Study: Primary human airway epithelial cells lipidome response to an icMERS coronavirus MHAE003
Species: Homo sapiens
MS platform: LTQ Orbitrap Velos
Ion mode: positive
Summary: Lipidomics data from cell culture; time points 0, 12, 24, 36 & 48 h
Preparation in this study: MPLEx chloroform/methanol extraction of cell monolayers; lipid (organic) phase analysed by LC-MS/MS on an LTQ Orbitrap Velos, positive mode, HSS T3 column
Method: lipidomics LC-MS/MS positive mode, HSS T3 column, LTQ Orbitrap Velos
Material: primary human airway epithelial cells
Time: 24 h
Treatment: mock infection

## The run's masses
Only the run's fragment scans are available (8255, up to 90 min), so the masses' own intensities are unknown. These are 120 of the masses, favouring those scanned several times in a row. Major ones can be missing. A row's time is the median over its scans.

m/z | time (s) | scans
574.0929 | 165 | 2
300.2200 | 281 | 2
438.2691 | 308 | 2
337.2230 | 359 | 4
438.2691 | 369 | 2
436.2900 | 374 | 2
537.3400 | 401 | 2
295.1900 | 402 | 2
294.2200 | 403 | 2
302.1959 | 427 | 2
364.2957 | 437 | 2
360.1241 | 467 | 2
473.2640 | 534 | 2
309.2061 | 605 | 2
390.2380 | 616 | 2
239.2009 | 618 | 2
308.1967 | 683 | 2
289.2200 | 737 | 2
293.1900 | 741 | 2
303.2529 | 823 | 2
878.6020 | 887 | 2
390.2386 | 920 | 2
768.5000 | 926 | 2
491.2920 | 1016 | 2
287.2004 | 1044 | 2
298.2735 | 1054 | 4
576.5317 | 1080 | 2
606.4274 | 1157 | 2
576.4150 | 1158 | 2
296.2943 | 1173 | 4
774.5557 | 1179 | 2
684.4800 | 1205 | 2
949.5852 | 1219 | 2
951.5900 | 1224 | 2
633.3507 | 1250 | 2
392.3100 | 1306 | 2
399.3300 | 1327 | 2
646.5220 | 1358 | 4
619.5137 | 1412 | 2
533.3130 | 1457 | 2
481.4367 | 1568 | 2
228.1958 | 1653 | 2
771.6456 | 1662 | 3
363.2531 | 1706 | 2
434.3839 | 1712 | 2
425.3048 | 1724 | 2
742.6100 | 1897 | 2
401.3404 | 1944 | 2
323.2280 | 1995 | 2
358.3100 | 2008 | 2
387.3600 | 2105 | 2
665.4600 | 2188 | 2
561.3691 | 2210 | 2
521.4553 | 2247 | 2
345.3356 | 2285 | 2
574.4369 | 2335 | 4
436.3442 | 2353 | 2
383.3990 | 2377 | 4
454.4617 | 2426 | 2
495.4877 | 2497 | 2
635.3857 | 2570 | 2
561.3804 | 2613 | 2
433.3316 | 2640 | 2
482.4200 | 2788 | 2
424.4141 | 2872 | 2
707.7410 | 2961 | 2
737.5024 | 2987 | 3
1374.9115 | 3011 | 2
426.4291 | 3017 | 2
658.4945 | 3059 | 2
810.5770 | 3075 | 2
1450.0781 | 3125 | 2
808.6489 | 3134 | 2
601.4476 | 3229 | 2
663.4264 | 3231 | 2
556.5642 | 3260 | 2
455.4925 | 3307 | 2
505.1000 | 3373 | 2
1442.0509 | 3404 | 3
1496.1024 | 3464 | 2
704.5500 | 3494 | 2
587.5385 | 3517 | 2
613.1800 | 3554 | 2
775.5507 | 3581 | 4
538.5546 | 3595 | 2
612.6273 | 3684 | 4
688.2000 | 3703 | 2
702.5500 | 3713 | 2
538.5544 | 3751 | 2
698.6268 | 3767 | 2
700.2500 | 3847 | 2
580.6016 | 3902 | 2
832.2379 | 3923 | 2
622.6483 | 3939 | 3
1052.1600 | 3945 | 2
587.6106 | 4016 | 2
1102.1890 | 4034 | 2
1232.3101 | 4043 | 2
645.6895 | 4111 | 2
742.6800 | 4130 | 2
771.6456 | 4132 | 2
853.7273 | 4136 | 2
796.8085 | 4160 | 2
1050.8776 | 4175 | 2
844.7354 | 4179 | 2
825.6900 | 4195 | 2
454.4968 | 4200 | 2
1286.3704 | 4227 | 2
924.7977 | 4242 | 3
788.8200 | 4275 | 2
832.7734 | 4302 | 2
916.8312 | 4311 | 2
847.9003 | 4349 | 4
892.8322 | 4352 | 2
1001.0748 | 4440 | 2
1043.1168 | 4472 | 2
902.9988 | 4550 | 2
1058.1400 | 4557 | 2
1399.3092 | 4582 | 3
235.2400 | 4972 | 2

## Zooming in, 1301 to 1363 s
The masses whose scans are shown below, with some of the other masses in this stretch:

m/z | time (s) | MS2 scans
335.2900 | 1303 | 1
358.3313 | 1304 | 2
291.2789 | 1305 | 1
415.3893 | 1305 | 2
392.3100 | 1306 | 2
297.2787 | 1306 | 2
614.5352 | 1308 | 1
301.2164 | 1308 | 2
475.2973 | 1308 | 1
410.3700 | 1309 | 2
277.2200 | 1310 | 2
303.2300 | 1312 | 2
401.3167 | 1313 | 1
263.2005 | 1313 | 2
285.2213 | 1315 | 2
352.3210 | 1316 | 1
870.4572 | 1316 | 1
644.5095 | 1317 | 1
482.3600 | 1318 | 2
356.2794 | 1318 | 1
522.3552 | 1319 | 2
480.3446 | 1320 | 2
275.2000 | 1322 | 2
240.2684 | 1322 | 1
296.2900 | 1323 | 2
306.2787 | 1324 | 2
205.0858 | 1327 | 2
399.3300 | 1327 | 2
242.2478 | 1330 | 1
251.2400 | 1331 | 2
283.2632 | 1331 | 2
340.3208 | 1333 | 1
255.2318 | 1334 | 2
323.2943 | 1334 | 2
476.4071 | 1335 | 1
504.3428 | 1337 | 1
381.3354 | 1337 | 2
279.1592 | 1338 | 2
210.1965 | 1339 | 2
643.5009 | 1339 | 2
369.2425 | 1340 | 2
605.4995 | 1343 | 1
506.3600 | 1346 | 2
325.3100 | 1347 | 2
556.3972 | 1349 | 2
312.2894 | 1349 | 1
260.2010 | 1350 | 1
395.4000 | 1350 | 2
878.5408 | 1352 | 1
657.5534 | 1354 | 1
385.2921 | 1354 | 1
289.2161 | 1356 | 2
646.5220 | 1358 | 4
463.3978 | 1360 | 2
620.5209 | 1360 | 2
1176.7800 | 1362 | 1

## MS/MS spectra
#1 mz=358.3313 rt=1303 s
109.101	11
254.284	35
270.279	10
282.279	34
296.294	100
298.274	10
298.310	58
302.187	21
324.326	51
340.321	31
Ion formula probably C21H44NO3+. (p = 0.62).
Peak formulas, by exact mass: m/z 109.101 C8H13+; m/z 254.284 C17H36N+; m/z 270.279 C17H36NO+ (C4H8O2 lost); m/z 282.279 C18H36NO+ (C3H8O2 lost); m/z 296.294 C19H38NO+ (C2H6O2 lost); m/z 298.274 C18H36NO2+ (C3H8O lost); m/z 298.310 C19H40NO+ (C2H4O2 lost); m/z 340.321 C21H42NO2+ (H2O lost)

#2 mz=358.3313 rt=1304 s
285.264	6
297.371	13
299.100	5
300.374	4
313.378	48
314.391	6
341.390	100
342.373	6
Ion formula probably C21H44NO3+. This scan alone may not settle the call. Much of the strong signal is not assigned to this ion.

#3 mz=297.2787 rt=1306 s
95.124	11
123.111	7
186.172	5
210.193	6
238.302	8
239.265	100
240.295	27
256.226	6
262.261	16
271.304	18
Ion formula probably C19H37O2+. This scan alone may not settle the call. Much of the strong signal is not assigned to this ion.

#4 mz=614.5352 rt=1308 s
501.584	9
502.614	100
Reads as inorganic or metal-containing ion. This scan alone may not settle the call. (p = 0.69)

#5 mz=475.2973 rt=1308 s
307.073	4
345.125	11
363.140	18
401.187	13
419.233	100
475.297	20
Tentatively bis(2,4-ditert-butylphenyl) hydrogen phosphate, CC(C)(C)c1ccc(OP(=O)(O)Oc2ccc(C(C)(C)C)cc2C(C)(C)C)c(C(C)(C)C)c1 (C28H43O4P, [M+H]+). This scan alone may not settle the call. (p = 0.63).
Structure candidates for C28H43O4P [M+H]+, most likely first: bis(2,4-ditert-butylphenyl) hydrogen phosphate, CC(C)(C)c1ccc(OP(=O)(O)Oc2ccc(C(C)(C)C)cc2C(C)(C)C)c(C(C)(C)C)c1 (0.63); other (0.37)
Peak formulas, by exact mass: m/z 419.233 C24H36O4P+ (C4H8 lost); m/z 475.297 precursor

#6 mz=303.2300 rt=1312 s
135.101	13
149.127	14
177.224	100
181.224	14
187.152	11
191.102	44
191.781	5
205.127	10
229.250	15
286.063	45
Ion formula probably C20H31O2+. This scan alone may not settle the call. Much of the strong signal is not assigned to this ion.

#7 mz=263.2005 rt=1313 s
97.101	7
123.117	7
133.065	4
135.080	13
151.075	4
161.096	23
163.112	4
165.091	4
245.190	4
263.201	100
The ion is C17H27O2+. (p = 0.99).
Peak formulas, by exact mass: m/z 97.101 C7H13+; m/z 123.117 C9H15+; m/z 133.065 C9H9O+; m/z 135.080 C9H11O+; m/z 151.075 C9H11O2+; m/z 161.096 C11H13O+; m/z 163.112 C11H15O+; m/z 165.091 C10H13O2+ (C7H14 lost); m/z 245.190 C17H25O+ (H2O lost); m/z 263.201 precursor

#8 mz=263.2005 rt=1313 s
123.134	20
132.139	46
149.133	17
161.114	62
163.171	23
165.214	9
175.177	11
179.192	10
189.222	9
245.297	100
The ion is C17H27O2+. This scan alone may not settle the call. Much of the strong signal is not assigned to this ion.

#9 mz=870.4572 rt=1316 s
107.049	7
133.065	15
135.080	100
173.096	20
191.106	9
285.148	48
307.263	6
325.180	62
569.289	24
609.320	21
Ion C54H64NO9+, likely [M+NH4]+ of C54H60O9; structure open. (p = 0.82).
Structure candidates for C54H60O9 [M+NH4]+, most likely first: CC1(C)c2ccc(cc2)OCC(O)COc2ccc(cc2)C(C)(C)c2ccc(cc2)OCC(O)COc2ccc(cc2)C(C)(C)c2ccc(cc2)OCC(O)COc2ccc1cc2 (0.16); CC(C)(c1ccc(O)cc1)c1ccc(OCC(O)COc2ccc(C(C)(C)c3ccc(OCC(O)COc4ccc(C(C)(C)c5ccc(OCC6CO6)cc5)cc4)cc3)cc2)cc1 (in silico) (0.06); C=C(C)c1ccccc1OCC(O)COc1ccc(C(C)(C)c2ccc(OCC(O)COc3ccc(C(C)(C)c4ccc(OCC(O)COc5ccccc5)cc4)cc3)cc2)cc1 (in silico) (0.03); other (0.75)
Peak formulas, by exact mass: m/z 107.049 C7H7O+; m/z 133.065 C9H9O+; m/z 135.080 C9H11O+; m/z 173.096 C12H13O+; m/z 191.106 C12H15O2+; m/z 285.148 C18H21O3+; m/z 307.263 C20H35O2+; m/z 325.180 C21H25O3+; m/z 569.289 C36H41O6+; m/z 609.320 C39H45O6+

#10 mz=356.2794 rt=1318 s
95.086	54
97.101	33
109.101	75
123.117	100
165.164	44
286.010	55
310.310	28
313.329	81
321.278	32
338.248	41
Ion formula probably C20H38NO4+. This scan alone may not settle the call. (p = 0.65).
Peak formulas, by exact mass: m/z 95.086 C7H11+; m/z 97.101 C7H13+; m/z 109.101 C8H13+; m/z 123.117 C9H15+; m/z 165.164 C12H21+

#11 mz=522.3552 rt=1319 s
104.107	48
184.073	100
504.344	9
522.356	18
Level 3: LPC 18:1 | C26H52NO7P | [M+H]+.
Peak formulas, by exact mass: m/z 104.107 C5H14NO+; m/z 184.073 C5H15NO4P+; m/z 504.344 C26H51NO6P+ (H2O lost); m/z 522.356 precursor

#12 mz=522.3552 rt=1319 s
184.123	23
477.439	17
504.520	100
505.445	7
The ion is C26H53NO7P+. This scan alone may not settle the call. Much of the strong signal is not assigned to this ion.

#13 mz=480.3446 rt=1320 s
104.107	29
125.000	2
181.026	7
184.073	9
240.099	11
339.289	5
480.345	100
Ion C24H51NO6P+, likely [M+H]+ of C24H50NO6P; structure open. (p = 0.95).
Peak formulas, by exact mass: m/z 104.107 C5H14NO+; m/z 125.000 C2H6O4P+; m/z 181.026 C5H10O5P+; m/z 184.073 C5H15NO4P+; m/z 240.099 C8H19NO5P+; m/z 339.289 C21H39O3+; m/z 480.345 precursor

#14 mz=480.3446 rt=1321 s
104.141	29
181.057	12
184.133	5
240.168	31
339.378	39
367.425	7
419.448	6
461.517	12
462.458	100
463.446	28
The ion is C24H51NO6P+. This scan alone may not settle the call. Much of the strong signal is not assigned to this ion.

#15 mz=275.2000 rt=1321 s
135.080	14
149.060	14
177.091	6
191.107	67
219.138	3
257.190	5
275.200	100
Ion C18H27O2+, likely [M+H]+ of C18H26O2; structure open. (p = 0.75).
Peak formulas, by exact mass: m/z 135.080 C9H11O+; m/z 149.060 C9H9O2+; m/z 177.091 C11H13O2+ (C7H14 lost); m/z 191.107 C12H15O2+ (C6H12 lost); m/z 219.138 C14H19O2+ (C4H8 lost); m/z 257.190 C18H25O+ (H2O lost); m/z 275.200 precursor

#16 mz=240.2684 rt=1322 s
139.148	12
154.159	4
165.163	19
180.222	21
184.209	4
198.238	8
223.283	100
Ion formula probably C16H34N+. Much of the strong signal is not assigned to this ion.

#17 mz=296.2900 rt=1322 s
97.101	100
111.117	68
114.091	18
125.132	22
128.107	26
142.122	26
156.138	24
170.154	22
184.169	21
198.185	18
No confident formula. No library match.

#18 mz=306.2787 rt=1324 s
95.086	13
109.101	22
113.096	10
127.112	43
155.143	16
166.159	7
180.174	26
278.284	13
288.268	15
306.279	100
The ion is C20H36NO+. (p = 0.98).
Peak formulas, by exact mass: m/z 95.086 C7H11+; m/z 109.101 C8H13+; m/z 113.096 C7H13O+; m/z 127.112 C8H15O+; m/z 155.143 C10H19O+; m/z 166.159 C11H20N+; m/z 180.174 C12H22N+; m/z 278.284 C19H36N+ (CO lost); m/z 288.268 C20H34N+ (H2O lost); m/z 306.279 precursor

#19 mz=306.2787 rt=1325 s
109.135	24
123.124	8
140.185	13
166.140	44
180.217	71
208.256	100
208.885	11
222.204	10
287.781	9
Ion formula probably C20H36NO+. Much of the strong signal is not assigned to this ion.

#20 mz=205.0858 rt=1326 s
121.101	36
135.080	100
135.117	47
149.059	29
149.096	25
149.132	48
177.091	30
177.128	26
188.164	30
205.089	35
The ion is C12H13O3+. (p = 0.94).
Peak formulas, by exact mass: m/z 121.101 C9H13+ (C3O3 lost); m/z 135.080 C9H11O+ (C3H2O2 lost); m/z 149.059 C9H9O2+ (C3H4O lost); m/z 149.096 C10H13O+ (C2O2 lost); m/z 177.091 C11H13O2+ (CO lost)

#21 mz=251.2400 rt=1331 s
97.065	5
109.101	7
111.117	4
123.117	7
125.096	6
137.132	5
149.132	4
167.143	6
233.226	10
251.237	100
No confident formula. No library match.

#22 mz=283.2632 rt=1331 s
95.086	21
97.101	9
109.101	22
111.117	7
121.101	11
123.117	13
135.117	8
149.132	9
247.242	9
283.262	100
Ion C18H35O2+, likely [M+H]+ of C18H34O2; structure open. (p = 0.93).
Peak formulas, by exact mass: m/z 95.086 C7H11+; m/z 97.101 C7H13+; m/z 109.101 C8H13+; m/z 111.117 C8H15+; m/z 121.101 C9H13+; m/z 123.117 C9H15+; m/z 135.117 C10H15+; m/z 149.132 C11H17+; m/z 247.242 C18H31+ (2 H2O lost); m/z 283.262 precursor

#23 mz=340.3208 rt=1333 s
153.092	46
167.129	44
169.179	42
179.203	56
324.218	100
Ion formula probably C21H42NO2+. This scan alone may not settle the call.

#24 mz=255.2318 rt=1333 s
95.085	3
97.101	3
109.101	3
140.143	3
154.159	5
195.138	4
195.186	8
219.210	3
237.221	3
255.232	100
Ion C16H31O2+, likely [M+H]+ of C16H30O2; structure open.

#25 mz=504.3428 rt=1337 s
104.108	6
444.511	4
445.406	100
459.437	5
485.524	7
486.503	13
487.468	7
Ion formula probably C24H52NNaO6P+. This scan alone may not settle the call. Much of the strong signal is not assigned to this ion.

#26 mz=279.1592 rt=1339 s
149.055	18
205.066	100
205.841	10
The ion is C16H23O4+. This scan alone may not settle the call. Much of the strong signal is not assigned to this ion.

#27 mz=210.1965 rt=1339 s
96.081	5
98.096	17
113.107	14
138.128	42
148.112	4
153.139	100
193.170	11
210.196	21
Ion C12H24N3+, likely [M+H]+ of C12H23N3; structure open. (p = 0.85).
Peak formulas, by exact mass: m/z 96.081 C6H10N+; m/z 98.096 C6H12N+; m/z 113.107 C6H13N2+ (C6H11N lost); m/z 138.128 C9H16N+ (C3H8N2 lost); m/z 153.139 C9H17N2+ (C3H7N lost); m/z 193.170 C12H21N2+ (NH3 lost); m/z 210.196 precursor

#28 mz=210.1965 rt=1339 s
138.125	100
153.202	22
The ion is C12H24N3+. This scan alone may not settle the call. Much of the strong signal is not assigned to this ion.

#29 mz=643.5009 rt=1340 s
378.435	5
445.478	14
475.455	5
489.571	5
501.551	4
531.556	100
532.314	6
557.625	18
Reads as inorganic or metal-containing ion. This scan alone may not settle the call. (p = 0.77)

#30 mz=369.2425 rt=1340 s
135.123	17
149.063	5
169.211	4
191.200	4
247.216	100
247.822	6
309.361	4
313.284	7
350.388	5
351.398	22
The ion is C24H33O3+. This scan alone may not settle the call. Much of the strong signal is not assigned to this ion.

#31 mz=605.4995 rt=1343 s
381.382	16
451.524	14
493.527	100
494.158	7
Reads as inorganic or metal-containing ion. This scan alone may not settle the call. (p = 0.78)

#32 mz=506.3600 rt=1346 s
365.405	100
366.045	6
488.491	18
The ion is C26H53NO6P+. This scan alone may not settle the call. Much of the strong signal is not assigned to this ion.

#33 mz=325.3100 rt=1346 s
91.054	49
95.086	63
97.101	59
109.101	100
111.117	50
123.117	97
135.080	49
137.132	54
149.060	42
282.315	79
Ion C21H41O2+, likely [M+H]+ of C21H40O2; structure open. (p = 0.83).
Peak formulas, by exact mass: m/z 91.054 C7H7+; m/z 95.086 C7H11+; m/z 97.101 C7H13+; m/z 109.101 C8H13+; m/z 111.117 C8H15+; m/z 123.117 C9H15+; m/z 137.132 C10H17+

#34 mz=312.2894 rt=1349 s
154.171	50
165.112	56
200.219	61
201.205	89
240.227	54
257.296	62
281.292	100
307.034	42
The ion is C19H38NO2+. Much of the strong signal is not assigned to this ion.

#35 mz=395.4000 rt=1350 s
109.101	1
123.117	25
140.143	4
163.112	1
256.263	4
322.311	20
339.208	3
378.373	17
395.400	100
Tentatively N-(2,2,6,6-tetramethylpiperidin-4-yl)hexadecanamide, CCCCCCCCCCCCCCCC(=O)NC1CC(C)(C)NC(C)(C)C1 or a related isomer (C25H50N2O, [M+H]+). (p = 0.65).
Peak formulas, by exact mass: m/z 109.101 C8H13+; m/z 123.117 C9H15+; m/z 140.143 C9H18N+; m/z 163.112 C11H15O+; m/z 256.263 C16H34NO+; m/z 322.311 C21H40NO+ (C4H11N lost); m/z 378.373 C25H48NO+ (NH3 lost); m/z 395.400 precursor

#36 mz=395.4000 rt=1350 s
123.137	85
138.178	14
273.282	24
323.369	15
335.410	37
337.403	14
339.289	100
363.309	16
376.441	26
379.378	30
The ion is C25H51N2O+. This scan alone may not settle the call. Much of the strong signal is not assigned to this ion.

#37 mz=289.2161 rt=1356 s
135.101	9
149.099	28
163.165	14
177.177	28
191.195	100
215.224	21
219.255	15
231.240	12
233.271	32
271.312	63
The ion is C19H29O2+. This scan alone may not settle the call. Much of the strong signal is not assigned to this ion.

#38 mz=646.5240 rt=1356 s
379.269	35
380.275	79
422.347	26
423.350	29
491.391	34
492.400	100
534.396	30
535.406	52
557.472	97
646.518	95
Reads as inorganic or metal-containing ion. This scan alone may not settle the call. (p = 0.75)

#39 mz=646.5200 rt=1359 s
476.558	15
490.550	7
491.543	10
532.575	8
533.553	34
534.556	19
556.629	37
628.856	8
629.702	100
Reads as inorganic or metal-containing ion. (p = 0.80)

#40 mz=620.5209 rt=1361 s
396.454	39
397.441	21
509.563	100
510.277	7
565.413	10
Reads as inorganic or metal-containing ion. This scan alone may not settle the call. (p = 0.78)

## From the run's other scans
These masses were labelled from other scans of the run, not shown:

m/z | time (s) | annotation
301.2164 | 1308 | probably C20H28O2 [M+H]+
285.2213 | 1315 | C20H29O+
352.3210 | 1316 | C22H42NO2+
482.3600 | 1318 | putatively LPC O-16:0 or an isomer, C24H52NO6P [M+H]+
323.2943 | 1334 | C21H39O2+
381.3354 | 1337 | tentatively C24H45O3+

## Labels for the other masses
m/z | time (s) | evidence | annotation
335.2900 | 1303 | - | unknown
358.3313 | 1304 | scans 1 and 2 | tentatively C21H44NO3+
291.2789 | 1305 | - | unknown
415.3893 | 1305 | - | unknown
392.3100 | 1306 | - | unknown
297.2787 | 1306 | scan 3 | tentatively C19H37O2+ (the spectrum may be mixed)
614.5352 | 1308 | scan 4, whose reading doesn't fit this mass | unknown
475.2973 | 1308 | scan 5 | tentatively bis(2,4-ditert-butylphenyl) hydrogen phosphate, C28H43O4P [M+H]+, usually a lab contaminant
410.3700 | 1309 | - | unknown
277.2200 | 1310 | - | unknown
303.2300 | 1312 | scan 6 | tentatively C20H31O2+ (the spectrum may be mixed)
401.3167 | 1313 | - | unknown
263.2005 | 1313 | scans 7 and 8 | C17H27O2+
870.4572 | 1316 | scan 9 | probably C54H60O9 [M+NH4]+
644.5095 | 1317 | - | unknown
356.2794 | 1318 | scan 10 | tentatively C20H38NO4+
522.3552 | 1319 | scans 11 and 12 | LPC 18:1, C26H52NO7P [M+H]+
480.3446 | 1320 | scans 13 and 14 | probably C24H50NO6P [M+H]+
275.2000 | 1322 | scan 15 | probably C18H26O2 [M+H]+
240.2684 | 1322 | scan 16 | tentatively C16H34N+ (the spectrum may be mixed)
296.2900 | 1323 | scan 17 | unknown
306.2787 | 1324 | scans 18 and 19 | C20H36NO+
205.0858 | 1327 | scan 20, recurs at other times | C12H13O3+ (perhaps background, or a peak's tail)
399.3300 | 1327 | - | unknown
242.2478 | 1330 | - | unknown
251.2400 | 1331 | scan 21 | unknown
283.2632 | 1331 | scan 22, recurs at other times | probably C18H34O2 [M+H]+ (perhaps background, or a peak's tail)
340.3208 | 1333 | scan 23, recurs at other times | tentatively C21H42NO2+ (perhaps background, or a peak's tail)
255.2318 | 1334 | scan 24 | probably C16H30O2 [M+H]+
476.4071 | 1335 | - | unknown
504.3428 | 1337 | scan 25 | tentatively C24H52NNaO6P+ (the spectrum may be mixed)
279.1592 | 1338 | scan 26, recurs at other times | probably C16H23O4+ (the spectrum may be mixed) (perhaps background, or a peak's tail)
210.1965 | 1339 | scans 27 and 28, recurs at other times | probably C12H23N3 [M+H]+ (perhaps background, or a peak's tail)
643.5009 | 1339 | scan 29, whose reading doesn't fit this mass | unknown
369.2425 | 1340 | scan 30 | probably C24H33O3+ (the spectrum may be mixed)
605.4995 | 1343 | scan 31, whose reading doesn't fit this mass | unknown
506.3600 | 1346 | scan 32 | probably C26H53NO6P+ (the spectrum may be mixed)
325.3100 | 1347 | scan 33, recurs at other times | probably C21H40O2 [M+H]+ (perhaps background, or a peak's tail)
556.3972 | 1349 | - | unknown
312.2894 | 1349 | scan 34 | probably C19H38NO2+ (the spectrum may be mixed)
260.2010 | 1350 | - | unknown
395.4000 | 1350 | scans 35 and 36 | tentatively N-(2,2,6,6-tetramethylpiperidin-4-yl)hexadecanamide or an isomer, C25H50N2O [M+H]+, usually a lab contaminant
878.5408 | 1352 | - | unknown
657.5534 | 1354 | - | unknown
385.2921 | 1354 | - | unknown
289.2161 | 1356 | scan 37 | probably C19H29O2+ (the spectrum may be mixed)
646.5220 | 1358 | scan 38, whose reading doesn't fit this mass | unknown
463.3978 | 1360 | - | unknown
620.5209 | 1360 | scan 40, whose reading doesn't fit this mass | unknown
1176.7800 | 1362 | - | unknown